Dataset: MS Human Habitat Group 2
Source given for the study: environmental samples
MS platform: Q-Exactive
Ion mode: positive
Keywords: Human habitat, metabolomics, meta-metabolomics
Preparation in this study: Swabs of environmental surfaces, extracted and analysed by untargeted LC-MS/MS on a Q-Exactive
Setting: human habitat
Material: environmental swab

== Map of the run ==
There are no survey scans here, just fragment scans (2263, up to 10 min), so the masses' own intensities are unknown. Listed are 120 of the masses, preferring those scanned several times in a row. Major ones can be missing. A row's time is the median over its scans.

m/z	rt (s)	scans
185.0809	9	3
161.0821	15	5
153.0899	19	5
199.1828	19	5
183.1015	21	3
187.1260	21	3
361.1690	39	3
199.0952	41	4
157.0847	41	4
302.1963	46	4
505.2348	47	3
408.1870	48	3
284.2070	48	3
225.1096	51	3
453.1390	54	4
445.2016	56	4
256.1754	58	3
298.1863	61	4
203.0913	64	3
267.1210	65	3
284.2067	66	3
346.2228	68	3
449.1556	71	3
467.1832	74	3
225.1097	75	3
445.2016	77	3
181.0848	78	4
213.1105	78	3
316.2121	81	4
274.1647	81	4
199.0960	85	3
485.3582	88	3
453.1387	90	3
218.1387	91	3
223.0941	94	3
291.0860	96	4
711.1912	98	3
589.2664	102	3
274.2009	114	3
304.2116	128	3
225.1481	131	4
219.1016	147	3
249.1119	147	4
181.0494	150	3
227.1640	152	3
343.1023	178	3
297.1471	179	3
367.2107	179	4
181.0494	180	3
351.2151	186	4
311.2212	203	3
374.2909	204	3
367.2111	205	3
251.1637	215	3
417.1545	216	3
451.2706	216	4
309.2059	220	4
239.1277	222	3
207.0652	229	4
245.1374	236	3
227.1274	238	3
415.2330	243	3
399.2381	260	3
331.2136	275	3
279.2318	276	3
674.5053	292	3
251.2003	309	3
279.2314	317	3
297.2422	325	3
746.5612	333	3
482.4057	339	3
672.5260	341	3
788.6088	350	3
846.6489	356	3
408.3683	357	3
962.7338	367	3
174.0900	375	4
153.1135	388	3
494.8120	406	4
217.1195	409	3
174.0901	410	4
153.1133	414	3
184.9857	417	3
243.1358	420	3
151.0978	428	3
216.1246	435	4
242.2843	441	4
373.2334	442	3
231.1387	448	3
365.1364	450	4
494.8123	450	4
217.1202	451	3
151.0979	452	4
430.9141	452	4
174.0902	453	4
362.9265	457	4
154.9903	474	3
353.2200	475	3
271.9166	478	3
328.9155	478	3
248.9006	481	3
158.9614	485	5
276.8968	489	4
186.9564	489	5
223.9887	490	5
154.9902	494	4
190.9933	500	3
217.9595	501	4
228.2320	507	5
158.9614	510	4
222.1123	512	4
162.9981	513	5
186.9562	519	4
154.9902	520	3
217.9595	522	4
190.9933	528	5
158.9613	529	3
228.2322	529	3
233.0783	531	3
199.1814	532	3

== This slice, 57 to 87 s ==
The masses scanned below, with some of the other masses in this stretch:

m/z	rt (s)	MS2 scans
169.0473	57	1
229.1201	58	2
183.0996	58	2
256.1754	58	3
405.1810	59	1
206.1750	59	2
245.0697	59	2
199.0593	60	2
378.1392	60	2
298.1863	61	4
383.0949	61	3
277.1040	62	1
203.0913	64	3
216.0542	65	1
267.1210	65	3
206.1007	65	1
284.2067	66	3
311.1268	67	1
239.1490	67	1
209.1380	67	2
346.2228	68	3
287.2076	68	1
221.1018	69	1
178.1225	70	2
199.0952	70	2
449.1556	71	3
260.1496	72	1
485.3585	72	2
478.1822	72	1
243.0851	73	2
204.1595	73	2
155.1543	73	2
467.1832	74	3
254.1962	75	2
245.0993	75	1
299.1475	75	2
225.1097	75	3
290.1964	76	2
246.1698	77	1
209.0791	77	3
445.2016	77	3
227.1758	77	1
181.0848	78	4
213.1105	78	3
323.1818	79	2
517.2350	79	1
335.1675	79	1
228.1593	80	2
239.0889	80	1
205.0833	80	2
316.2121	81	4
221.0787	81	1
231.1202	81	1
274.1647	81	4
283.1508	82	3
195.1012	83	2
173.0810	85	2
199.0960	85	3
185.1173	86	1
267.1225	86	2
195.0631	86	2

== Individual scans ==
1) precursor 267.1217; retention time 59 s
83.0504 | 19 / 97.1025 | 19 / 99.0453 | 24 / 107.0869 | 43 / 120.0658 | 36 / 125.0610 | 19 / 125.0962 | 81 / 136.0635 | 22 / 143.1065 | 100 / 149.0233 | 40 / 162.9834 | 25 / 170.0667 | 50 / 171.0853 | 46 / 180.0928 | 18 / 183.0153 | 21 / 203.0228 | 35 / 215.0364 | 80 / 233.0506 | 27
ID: Low-mass fragments fit 149.0233 C8H5O3+, 143.1065 C8H15O2+, 125.0962 C8H13O+, 120.0658 C4H10NO3+. Possible markers: 149.0233 (phthalate). No formula scored well. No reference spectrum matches.

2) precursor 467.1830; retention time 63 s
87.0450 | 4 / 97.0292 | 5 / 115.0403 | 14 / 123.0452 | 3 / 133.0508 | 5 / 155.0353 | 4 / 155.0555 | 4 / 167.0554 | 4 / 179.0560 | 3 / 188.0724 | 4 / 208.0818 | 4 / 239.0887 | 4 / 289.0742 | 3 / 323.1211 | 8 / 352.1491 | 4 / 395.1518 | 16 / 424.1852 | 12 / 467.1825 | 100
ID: Low-mass fragments fit 133.0508 C6H5N4+. No formula scored well. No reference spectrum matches.

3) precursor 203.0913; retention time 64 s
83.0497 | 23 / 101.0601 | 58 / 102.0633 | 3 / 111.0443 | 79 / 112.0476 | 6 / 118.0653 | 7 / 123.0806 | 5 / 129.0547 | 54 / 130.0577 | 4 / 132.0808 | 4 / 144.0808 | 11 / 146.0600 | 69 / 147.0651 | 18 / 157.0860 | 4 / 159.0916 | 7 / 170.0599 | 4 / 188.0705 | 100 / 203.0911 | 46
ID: Tentative composition C9H15O5+. Estimated probability 0.62.
Peak assignments:
- 83.0497 = C5H7O+
- 101.0601 = C5H9O2+
- 111.0443 = C6H7O2+ loss of C3H8O3
- 123.0806 = C8H11O+ loss of CH4O4
- 129.0547 = C6H9O3+ loss of C3H6O2
- 203.0911 = C9H15O5+ precursor

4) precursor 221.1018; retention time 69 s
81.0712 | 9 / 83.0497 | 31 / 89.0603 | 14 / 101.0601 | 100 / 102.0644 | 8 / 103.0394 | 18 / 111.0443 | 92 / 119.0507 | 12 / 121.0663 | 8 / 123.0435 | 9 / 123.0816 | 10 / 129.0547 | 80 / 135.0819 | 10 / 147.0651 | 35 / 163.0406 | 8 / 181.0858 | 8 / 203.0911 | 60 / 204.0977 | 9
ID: Ion C9H17O6+, likely [M+H]+ of C9H16O6; structure open. Estimated probability 0.96.
Candidates for C9H16O6 [M+H]+, with the chance of each:
- 6-(2,3-dihydroxypropoxy)-6-oxohexanoic acid, O=C(O)CCCCC(=O)OCC(O)CO: 0.16
- 6-(1,3-dihydroxypropan-2-yloxy)-6-oxohexanoic acid, O=C(O)CCCCC(=O)OC(CO)CO: 0.04
- none of these: 0.80
Peak assignments:
- 83.0497 = C5H7O+
- 89.0603 = C4H9O2+
- 101.0601 = C5H9O2+
- 103.0394 = C4H7O3+
- 111.0443 = C6H7O2+
- 123.0435 = C7H7O2+
- 123.0816 = C8H11O+
- 129.0547 = C6H9O3+ loss of C3H8O3
- 147.0651 = C6H11O4+ loss of C3H6O2
- 203.0911 = C9H15O5+ loss of H2O

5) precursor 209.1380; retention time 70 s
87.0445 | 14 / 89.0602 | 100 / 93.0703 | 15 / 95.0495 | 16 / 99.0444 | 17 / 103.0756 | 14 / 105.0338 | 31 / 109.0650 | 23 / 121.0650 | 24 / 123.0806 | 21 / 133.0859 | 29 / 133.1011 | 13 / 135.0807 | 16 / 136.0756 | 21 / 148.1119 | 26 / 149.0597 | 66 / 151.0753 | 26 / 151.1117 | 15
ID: Tentatively COCCOCCOCCOCCO (C9H20O5, [M+H]+). Estimated probability 0.52.
Candidates for C9H20O5 [M+H]+, with the chance of each:
- COCCOCCOCCOCCO: 0.52
- none of these: 0.48
Peak assignments:
- 87.0445 = C4H7O2+
- 89.0602 = C4H9O2+
- 93.0703 = C7H9+
- 95.0495 = C6H7O+
- 99.0444 = C5H7O2+
- 103.0756 = C5H11O2+
- 109.0650 = C7H9O+
- 121.0650 = C8H9O+
- 123.0806 = C8H11O+
- 133.0859 = C6H13O3+ loss of C3H8O2

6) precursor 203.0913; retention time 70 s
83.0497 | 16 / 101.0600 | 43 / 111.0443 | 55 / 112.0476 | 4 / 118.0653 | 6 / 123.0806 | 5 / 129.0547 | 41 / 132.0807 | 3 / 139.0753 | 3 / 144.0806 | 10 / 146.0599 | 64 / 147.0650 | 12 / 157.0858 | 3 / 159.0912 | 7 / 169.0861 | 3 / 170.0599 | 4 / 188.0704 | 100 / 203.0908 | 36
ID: Elutes with scan 4, and the two masses fit one molecule, C9H16O6, as [M+H]+ there and [M+H-H2O]+ here. The ion is then C9H15O5+.

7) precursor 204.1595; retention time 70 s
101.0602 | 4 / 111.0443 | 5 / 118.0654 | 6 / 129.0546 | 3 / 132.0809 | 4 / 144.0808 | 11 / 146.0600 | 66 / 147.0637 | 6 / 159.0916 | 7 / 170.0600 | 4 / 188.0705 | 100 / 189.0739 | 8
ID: Tentative composition C10H22NO3+. The call may need more than this one scan. Some main peaks are unassigned, so the spectrum may be mixed.

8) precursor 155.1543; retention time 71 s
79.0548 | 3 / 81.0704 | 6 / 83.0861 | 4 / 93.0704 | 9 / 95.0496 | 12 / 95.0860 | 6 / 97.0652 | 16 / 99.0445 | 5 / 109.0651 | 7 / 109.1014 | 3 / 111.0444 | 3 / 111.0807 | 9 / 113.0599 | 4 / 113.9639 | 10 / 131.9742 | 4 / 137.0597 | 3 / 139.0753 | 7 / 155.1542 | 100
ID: Low-mass fragments fit 109.1014 C8H13+, 95.0860 C7H11+, 83.0861 C6H11+, 81.0704 C6H9+. No formula scored well. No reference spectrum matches.

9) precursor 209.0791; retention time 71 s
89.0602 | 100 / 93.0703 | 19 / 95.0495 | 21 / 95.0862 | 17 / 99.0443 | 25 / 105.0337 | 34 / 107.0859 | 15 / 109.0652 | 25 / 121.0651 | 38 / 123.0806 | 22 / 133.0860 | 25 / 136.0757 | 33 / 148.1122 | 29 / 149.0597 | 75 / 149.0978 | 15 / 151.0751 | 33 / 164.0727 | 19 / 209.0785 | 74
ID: Tentative composition C9H14NaO4+. The call may need more than this one scan. Estimated probability 0.61.
Peak assignments:
- 89.0602 = C4H9O2+
- 93.0703 = C7H9+
- 95.0495 = C6H7O+
- 95.0862 = C7H11+
- 99.0443 = C5H7O2+
- 105.0337 = C7H5O+
- 107.0859 = C8H11+
- 109.0652 = C7H9O+
- 121.0651 = C8H9O+
- 123.0806 = C8H11O+ loss of CH3NaO3
- 133.0860 = C6H13O3+ loss of C3HNaO
- 149.0597 = C9H9O2+
- 151.0751 = C9H11O2+
- 209.0785 = C9H14NaO4+ precursor

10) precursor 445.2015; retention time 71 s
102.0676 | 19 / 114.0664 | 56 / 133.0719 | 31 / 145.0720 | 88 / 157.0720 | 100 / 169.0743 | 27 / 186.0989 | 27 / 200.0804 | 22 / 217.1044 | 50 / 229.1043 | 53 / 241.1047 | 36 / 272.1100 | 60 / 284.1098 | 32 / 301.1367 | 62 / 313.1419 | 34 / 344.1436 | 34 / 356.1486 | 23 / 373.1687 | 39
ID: Low-mass fragments fit 114.0664 C4H8N3O+. Ranked ion formulas (unconfirmed): C21H29N6O3S+, score 0.10. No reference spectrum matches.

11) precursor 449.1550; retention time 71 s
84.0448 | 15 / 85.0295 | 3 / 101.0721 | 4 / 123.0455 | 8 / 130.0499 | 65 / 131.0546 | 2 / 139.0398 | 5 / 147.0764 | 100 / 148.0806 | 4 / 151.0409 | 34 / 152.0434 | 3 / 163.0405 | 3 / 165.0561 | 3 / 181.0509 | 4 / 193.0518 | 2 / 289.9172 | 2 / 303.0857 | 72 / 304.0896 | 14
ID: Ion C21H25N2O9+, likely [M+H]+ of C21H24N2O9; structure open. Estimated probability 0.88.
Candidates for C21H24N2O9 [M+H]+, with the chance of each:
- NC(=O)CCC(NCc1c(O)cc(O)c2c1OC(c1ccc(O)c(O)c1)C(O)C2)C(=O)O (in silico): 0.15
- none of these: 0.85
Peak assignments:
- 84.0448 = C4H6NO+
- 130.0499 = C5H8NO3+
- 139.0398 = C7H7O3+
- 147.0764 = C5H11N2O3+

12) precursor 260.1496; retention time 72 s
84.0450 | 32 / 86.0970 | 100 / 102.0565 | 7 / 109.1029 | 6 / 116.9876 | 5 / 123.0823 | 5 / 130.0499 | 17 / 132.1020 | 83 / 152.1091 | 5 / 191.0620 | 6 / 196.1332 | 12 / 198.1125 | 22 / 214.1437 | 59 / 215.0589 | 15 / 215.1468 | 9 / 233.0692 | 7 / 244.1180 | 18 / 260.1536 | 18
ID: Ion C12H22NO5+, likely [M+H]+ of C12H21NO5; structure open. Estimated probability 0.92.
Peak assignments:
- 84.0450 = C4H6NO+
- 86.0970 = C5H12N+
- 130.0499 = C5H8NO3+
- 132.1020 = C6H14NO2+
- 196.1332 = C11H18NO2+ loss of CH2O2 + H2O
- 198.1125 = C10H16NO3+ loss of C2H6O2
- 214.1437 = C11H20NO3+ loss of CH2O2
- 244.1180 = C11H18NO5+ loss of CH4

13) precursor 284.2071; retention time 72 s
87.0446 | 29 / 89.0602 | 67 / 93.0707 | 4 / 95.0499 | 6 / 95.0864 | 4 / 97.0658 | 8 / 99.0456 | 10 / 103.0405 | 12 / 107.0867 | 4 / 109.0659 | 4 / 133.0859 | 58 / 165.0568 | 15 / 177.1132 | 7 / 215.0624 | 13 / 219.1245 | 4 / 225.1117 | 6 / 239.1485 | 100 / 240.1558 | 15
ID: Tentative composition C12H30NO6+. Estimated probability 0.63.
Candidates for C12H26O6 [M+NH4]+, with the chance of each:
- 3,6,9,12,15-Pentaoxaheptadecan-1-ol, CCOCCOCCOCCOCCOCCO: 0.18
- CCOC(COCCOCCOCCO)OCC (in silico): 0.03
- none of these: 0.79
Peak assignments:
- 87.0446 = C4H7O2+
- 89.0602 = C4H9O2+
- 93.0707 = C7H9+
- 95.0499 = C6H7O+
- 95.0864 = C7H11+
- 97.0658 = C6H9O+
- 107.0867 = C8H11+
- 109.0659 = C7H9O+
- 133.0859 = C6H13O3+
- 239.1485 = C10H23O6+ loss of C2H7N

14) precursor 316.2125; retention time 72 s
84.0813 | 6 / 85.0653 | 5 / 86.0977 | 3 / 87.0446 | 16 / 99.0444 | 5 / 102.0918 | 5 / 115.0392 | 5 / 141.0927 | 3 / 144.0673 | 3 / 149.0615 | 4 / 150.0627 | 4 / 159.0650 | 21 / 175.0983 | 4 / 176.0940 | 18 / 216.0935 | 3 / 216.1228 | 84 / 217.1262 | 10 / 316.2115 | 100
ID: Tentatively COC(=O)CCC(=O)OCCN1C(C)(C)CC(O)CC1(C)C (C16H29NO5, [M+H]+). Estimated probability 0.63.
Candidates for C16H29NO5 [M+H]+, with the chance of each:
- COC(=O)CCC(=O)OCCN1C(C)(C)CC(O)CC1(C)C: 0.63
- C=C(CC(=O)OC)OOCCN1C(C)(C)CC(O)CC1(C)C: 0.06
- COC(=O)CCC(=O)OCCN1C(C)(C)CCC(O)C1(C)C: 0.03
- none of these: 0.28
Peak assignments:
- 84.0813 = C5H10N+
- 85.0653 = C5H9O+
- 87.0446 = C4H7O2+
- 99.0444 = C5H7O2+
- 102.0918 = C5H12NO+
- 115.0392 = C5H7O3+
- 159.0650 = C7H11O4+
- 216.1228 = C10H18NO4+
- 316.2115 = C16H30NO5+ precursor

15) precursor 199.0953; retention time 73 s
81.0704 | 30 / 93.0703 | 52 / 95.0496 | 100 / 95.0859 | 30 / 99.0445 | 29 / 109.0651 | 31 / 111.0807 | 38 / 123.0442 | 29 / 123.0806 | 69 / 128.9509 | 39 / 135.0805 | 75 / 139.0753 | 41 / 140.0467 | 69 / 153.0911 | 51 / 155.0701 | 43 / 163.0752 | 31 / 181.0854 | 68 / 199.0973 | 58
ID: Mass differences fit H2O to 181.0854, CH2O2 to 153.0911, C2H4O2 to 139.0753, CH2O2 + H2O to 135.0805. Low-mass fragments fit 155.0701 C8H11O3+, 135.0805 C9H11O+, 123.0806 C8H11O+, 123.0442 C7H7O2+, 111.0807 C7H11O+, 109.0651 C7H9O+, 99.0445 C5H7O2+, 95.0859 C7H11+, 95.0496 C6H7O+, 93.0703 C7H9+, 81.0704 C6H9+. No formula scored well. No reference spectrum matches.

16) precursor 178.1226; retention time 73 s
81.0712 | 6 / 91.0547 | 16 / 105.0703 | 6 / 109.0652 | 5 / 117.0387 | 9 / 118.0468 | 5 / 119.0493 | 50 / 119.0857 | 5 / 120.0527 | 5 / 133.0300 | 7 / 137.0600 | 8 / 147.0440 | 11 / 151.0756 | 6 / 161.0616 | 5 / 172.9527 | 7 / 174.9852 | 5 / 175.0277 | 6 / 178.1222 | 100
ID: The ion is C11H16NO+.

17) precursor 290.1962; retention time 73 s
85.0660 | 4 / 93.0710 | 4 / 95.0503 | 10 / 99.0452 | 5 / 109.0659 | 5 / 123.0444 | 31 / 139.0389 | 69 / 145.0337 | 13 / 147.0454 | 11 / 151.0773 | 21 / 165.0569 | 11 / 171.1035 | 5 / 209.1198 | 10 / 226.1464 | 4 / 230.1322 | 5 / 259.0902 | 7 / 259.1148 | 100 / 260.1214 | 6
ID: Tentative composition C14H28NO5+. Another ion of the same compound would help confirm this. Some main peaks are unassigned, so the spectrum may be mixed.

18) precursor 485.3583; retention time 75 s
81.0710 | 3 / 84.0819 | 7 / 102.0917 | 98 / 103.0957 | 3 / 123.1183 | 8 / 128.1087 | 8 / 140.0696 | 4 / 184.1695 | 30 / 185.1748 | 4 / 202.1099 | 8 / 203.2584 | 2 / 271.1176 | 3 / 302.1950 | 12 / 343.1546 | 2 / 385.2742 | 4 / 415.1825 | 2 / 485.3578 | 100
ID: Ion C26H49N2O6+, likely [M+H]+ of C26H48N2O6; structure open. This scan alone may not settle the call. Estimated probability 0.72.
Candidates for C26H48N2O6 [M+H]+, with the chance of each:
- CC1(C)CC(OC(=O)CCC(=O)OC2CC(C)(C)N(CCO)C(C)(C)C2)CC(C)(C)N1CCO: 0.18
- none of these: 0.82
Peak assignments:
- 84.0819 = C5H10N+
- 102.0917 = C5H12NO+
- 184.1695 = C11H22NO+
- 485.3578 = C26H49N2O6+ precursor

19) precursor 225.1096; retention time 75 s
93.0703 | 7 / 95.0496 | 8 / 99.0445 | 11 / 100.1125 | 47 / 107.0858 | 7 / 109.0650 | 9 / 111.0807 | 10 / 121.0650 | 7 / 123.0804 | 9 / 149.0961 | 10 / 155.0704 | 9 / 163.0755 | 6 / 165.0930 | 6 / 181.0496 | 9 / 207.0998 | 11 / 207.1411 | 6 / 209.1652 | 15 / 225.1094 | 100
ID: Tentative composition C10H18NaO4+. Estimated probability 0.74.
Peak assignments:
- 93.0703 = C7H9+
- 95.0496 = C6H7O+
- 99.0445 = C5H7O2+
- 107.0858 = C8H11+
- 109.0650 = C7H9O+
- 111.0807 = C7H11O+
- 121.0650 = C8H9O+
- 123.0804 = C8H11O+
- 149.0961 = C10H13O+
- 155.0704 = C8H11O3+
- 207.0998 = C10H16NaO3+ loss of H2O
- 225.1094 = C10H18NaO4+ precursor

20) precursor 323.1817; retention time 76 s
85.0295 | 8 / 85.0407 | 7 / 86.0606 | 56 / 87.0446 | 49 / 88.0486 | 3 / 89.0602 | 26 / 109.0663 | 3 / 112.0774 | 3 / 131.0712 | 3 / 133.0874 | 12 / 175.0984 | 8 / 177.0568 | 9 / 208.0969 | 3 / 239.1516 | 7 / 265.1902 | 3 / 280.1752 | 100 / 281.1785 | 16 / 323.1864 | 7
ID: Low-mass fragments fit 89.0602 C4H9O2+, 87.0446 C4H7O2+, 86.0606 C4H8NO+. Possible markers: 89.0602 (polyethylene glycol unit). Ranked ion formulas (unconfirmed): C13H27N2O7+, score 0.13. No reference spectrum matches.

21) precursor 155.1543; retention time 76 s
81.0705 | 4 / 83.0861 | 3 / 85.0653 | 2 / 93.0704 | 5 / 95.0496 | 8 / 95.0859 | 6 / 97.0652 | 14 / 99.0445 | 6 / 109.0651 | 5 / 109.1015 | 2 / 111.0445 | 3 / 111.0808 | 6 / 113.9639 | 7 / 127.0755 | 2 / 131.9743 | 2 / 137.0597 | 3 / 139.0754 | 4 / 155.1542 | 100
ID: Low-mass fragments fit 109.1015 C8H13+, 95.0859 C7H11+, 83.0861 C6H11+, 81.0705 C6H9+. No formula scored well. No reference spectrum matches.

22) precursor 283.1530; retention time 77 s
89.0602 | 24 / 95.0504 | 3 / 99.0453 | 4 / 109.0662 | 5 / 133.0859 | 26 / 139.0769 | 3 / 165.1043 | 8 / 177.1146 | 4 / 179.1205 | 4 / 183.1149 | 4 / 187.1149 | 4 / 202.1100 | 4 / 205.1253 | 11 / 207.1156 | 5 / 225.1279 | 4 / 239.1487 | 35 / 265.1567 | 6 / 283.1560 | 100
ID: Low-mass fragments fit 133.0859 C6H13O3+, 89.0602 C4H9O2+. Possible markers: 133.0859 (polyethylene glycol unit), 89.0602 (polyethylene glycol unit). No formula scored well. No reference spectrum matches.

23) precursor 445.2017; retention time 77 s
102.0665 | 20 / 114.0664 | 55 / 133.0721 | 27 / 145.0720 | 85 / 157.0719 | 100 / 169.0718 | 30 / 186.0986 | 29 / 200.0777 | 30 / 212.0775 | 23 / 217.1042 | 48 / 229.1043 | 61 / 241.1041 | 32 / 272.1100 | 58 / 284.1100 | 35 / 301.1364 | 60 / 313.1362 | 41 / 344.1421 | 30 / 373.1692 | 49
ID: Low-mass fragments fit 114.0664 C4H8N3O+, 102.0665 C3H8N3O+. No formula scored well. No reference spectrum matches.

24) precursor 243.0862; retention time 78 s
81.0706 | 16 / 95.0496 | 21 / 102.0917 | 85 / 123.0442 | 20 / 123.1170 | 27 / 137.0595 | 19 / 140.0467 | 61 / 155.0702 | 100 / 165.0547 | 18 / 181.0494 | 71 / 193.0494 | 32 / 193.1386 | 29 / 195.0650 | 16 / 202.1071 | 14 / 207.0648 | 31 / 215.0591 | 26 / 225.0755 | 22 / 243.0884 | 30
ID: Tentatively 2,3-dihydroxy-1-(4-hydroxy-3,5-dimethoxyphenyl)propan-1-one, COc1cc(C(=O)C(O)CO)cc(OC)c1O (C11H14O6, [M+H]+). Estimated probability 0.57.
Candidates for C11H14O6 [M+H]+, with the chance of each:
- 2,3-dihydroxy-1-(4-hydroxy-3,5-dimethoxyphenyl)propan-1-one, COc1cc(C(=O)C(O)CO)cc(OC)c1O: 0.57
- methyl 2-hydroxy-2-(4-hydroxy-3,5-dimethoxyphenyl)acetate, COC(=O)C(O)c1cc(OC)c(O)c(OC)c1: 0.04
- syringylglycerol, COc1cc(C(=O)OCCO)cc(OC)c1O: 0.03
- none of these: 0.36
Peak assignments:
- 81.0706 = C6H9+
- 95.0496 = C6H7O+
- 123.0442 = C7H7O2+
- 137.0595 = C8H9O2+
- 140.0467 = C7H8O3+•
- 155.0702 = C8H11O3+ loss of C3H4O3
- 165.0547 = C9H9O3+ loss of C2H6O3
- 181.0494 = C9H9O4+ loss of C2H6O2
- 193.0494 = C10H9O4+
- 195.0650 = C10H11O4+ loss of CH4O2
- 207.0648 = C11H11O4+ loss of 2 H2O
- 225.0755 = C11H13O5+ loss of H2O
- 243.0884 = C11H15O6+ precursor

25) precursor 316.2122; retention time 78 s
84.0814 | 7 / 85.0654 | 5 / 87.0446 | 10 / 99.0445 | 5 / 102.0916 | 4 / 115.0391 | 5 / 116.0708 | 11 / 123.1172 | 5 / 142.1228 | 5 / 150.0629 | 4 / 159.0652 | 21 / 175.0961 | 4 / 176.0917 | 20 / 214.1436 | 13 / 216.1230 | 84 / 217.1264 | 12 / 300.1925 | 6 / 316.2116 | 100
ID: Tentatively COC(=O)CCC(=O)OCCN1C(C)(C)CC(O)CC1(C)C (C16H29NO5, [M+H]+). Estimated probability 0.61.
Candidates for C16H29NO5 [M+H]+, with the chance of each:
- COC(=O)CCC(=O)OCCN1C(C)(C)CC(O)CC1(C)C: 0.61
- C=C(CC(=O)OC)OOCCN1C(C)(C)CC(O)CC1(C)C: 0.06
- COC(=O)CCC(=O)OCCN1C(C)(C)CCC(O)C1(C)C: 0.03
- none of these: 0.30
Peak assignments:
- 84.0814 = C5H10N+
- 85.0654 = C5H9O+
- 87.0446 = C4H7O2+
- 99.0445 = C5H7O2+
- 102.0916 = C5H12NO+
- 115.0391 = C5H7O3+
- 116.0708 = C5H10NO2+
- 123.1172 = C9H15+
- 142.1228 = C8H16NO+
- 159.0652 = C7H11O4+
- 175.0961 = C8H15O4+
- 176.0917 = C7H14NO4+
- 214.1436 = C11H20NO3+
- 216.1230 = C10H18NO4+
- 316.2116 = C16H30NO5+ precursor

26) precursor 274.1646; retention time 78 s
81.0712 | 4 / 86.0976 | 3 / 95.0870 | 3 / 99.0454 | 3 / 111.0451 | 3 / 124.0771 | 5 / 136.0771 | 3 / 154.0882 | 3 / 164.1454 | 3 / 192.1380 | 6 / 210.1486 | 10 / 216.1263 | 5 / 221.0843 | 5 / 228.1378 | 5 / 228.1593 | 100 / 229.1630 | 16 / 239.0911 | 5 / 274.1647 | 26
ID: Tentative composition C13H24NO5+. Estimated probability 0.81. Likely class: Carboxylic acids and derivatives. This scan alone may not settle the call.
Peak assignments:
- 192.1380 = C12H18NO+
- 210.1486 = C12H20NO2+ loss of CH2O2 + H2O
- 228.1593 = C12H22NO3+ loss of CH2O2
- 274.1647 = C13H24NO5+ precursor

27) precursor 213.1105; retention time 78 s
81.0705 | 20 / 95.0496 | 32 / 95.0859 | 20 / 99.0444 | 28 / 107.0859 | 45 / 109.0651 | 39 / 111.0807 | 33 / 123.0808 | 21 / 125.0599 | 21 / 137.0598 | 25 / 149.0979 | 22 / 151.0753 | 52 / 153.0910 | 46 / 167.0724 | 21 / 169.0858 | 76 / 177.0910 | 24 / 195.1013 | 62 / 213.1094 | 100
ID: Tentative composition C9H18NaO4+. The call may need more than this one scan.

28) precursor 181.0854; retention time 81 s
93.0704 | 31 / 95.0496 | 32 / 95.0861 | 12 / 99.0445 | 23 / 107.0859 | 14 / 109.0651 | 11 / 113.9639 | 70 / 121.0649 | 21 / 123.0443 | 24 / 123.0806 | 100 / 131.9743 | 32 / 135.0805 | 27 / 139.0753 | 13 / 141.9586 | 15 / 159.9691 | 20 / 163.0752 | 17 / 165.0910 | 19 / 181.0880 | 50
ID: Tentative composition C10H13O3+. Estimated probability 0.67.
Peak assignments:
- 93.0704 = C7H9+ loss of C3H4O3
- 95.0496 = C6H7O+ loss of C4H6O2
- 95.0861 = C7H11+ loss of C3H2O3
- 99.0445 = C5H7O2+ loss of C5H6O
- 107.0859 = C8H11+ loss of C2H2O3
- 109.0651 = C7H9O+ loss of C3H4O2
- 121.0649 = C8H9O+ loss of C2H4O2
- 123.0443 = C7H7O2+ loss of C3H6O
- 123.0806 = C8H11O+ loss of C2H2O2
- 135.0805 = C9H11O+ loss of CH2O2
- 139.0753 = C8H11O2+ loss of C2H2O
- 163.0752 = C10H11O2+ loss of H2O
- 181.0880 = C10H13O3+ precursor

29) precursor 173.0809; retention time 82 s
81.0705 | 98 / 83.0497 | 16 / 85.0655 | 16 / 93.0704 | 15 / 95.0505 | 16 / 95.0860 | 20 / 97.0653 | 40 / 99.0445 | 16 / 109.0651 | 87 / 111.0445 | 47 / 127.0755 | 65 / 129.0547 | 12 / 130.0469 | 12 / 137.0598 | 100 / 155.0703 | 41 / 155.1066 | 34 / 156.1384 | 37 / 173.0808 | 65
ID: The ion is C8H13O4+. Estimated probability 1.00.
Peak assignments:
- 81.0705 = C6H9+ loss of C2H4O4
- 83.0497 = C5H7O+ loss of C3H6O3
- 85.0655 = C5H9O+ loss of C3H4O3
- 93.0704 = C7H9+ loss of CH4O4
- 95.0860 = C7H11+ loss of CH2O4
- 97.0653 = C6H9O+ loss of C2H4O3
- 99.0445 = C5H7O2+ loss of C3H6O2
- 109.0651 = C7H9O+ loss of CH2O2 + H2O
- 111.0445 = C6H7O2+ loss of C2H6O2
- 127.0755 = C7H11O2+ loss of CH2O2
- 129.0547 = C6H9O3+ loss of C2H4O
- 137.0598 = C8H9O2+ loss of 2 H2O
- 155.0703 = C8H11O3+ loss of H2O
- 173.0808 = C8H13O4+ precursor

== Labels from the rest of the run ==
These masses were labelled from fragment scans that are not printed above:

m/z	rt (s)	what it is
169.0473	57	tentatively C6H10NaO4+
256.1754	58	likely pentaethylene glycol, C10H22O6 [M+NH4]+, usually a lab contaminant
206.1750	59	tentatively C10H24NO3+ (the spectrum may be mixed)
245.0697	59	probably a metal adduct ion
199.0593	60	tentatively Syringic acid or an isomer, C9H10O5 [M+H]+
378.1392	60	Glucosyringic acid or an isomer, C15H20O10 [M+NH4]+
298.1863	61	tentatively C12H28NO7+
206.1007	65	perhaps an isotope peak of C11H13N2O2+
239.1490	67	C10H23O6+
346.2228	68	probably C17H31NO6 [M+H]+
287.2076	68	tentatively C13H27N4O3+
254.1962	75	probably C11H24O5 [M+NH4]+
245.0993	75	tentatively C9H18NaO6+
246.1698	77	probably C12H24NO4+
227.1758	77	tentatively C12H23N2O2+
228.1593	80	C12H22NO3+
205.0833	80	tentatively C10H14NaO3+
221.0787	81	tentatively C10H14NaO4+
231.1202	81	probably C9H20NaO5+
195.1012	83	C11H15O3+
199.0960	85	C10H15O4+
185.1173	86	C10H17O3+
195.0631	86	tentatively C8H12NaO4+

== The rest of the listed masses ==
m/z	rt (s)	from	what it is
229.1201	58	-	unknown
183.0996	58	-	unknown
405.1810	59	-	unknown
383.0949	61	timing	probably [M+Na]+ of the molecule that gives 378.1392 (Glucosyringic acid or an isomer)
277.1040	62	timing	probably [M+K]+ of the molecule that gives 256.1754 (likely pentaethylene glycol), usually a lab contaminant
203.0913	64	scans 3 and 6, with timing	probably [M+H-H2O]+ of the molecule that gives 221.1018 (C9H16O6)
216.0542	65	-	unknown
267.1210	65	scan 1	unknown
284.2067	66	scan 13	tentatively C12H30NO6+
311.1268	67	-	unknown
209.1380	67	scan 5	tentatively COCCOCCOCCOCCO, C9H20O5 [M+H]+, usually a lab contaminant
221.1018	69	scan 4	probably C9H16O6 [M+H]+
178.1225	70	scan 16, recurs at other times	probably C11H16NO+ (perhaps background, or a peak's tail)
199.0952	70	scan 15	unknown
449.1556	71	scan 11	probably C21H24N2O9 [M+H]+
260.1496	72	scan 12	probably C12H21NO5 [M+H]+
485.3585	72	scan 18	probably C26H48N2O6 [M+H]+
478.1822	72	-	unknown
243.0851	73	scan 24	tentatively 2,3-dihydroxy-1-(4-hydroxy-3,5-dimethoxyphenyl)propan-1-one, C11H14O6 [M+H]+
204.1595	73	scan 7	tentatively C10H22NO3+ (the spectrum may be mixed)
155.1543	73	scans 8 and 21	unknown
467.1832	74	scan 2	unknown
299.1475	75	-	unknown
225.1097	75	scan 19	tentatively C10H18NaO4+
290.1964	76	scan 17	tentatively C14H28NO5+ (the spectrum may be mixed)
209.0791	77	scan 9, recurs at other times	tentatively C9H14NaO4+ (perhaps background, or a peak's tail)
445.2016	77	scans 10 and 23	unknown
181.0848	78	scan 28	tentatively C10H13O3+
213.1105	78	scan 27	tentatively C9H18NaO4+
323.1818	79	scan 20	unknown
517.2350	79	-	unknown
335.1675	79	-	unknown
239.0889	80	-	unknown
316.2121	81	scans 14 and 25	tentatively COC(=O)CCC(=O)OCCN1C(C)(C)CC(O)CC1(C)C, C16H29NO5 [M+H]+, usually a lab contaminant
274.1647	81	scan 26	tentatively C13H24NO5+
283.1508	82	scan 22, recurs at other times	unknown (perhaps background, or a peak's tail)
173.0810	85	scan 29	C8H13O4+
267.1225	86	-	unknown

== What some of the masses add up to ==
- At 58 s, 2 masses probably come from one molecule, likely pentaethylene glycol (C10H22O6), usually a lab contaminant: 256.1754 [M+NH4]+ and 277.1040 [M+K]+.
- At 60 s, 2 masses probably come from one molecule, Glucosyringic acid or an isomer (C15H20O10): 378.1392 [M+NH4]+ and 383.0949 [M+Na]+.
- At 69 s, 2 masses probably come from one molecule, C9H16O6: 221.1018 [M+H]+ and 203.0913 [M+H-H2O]+.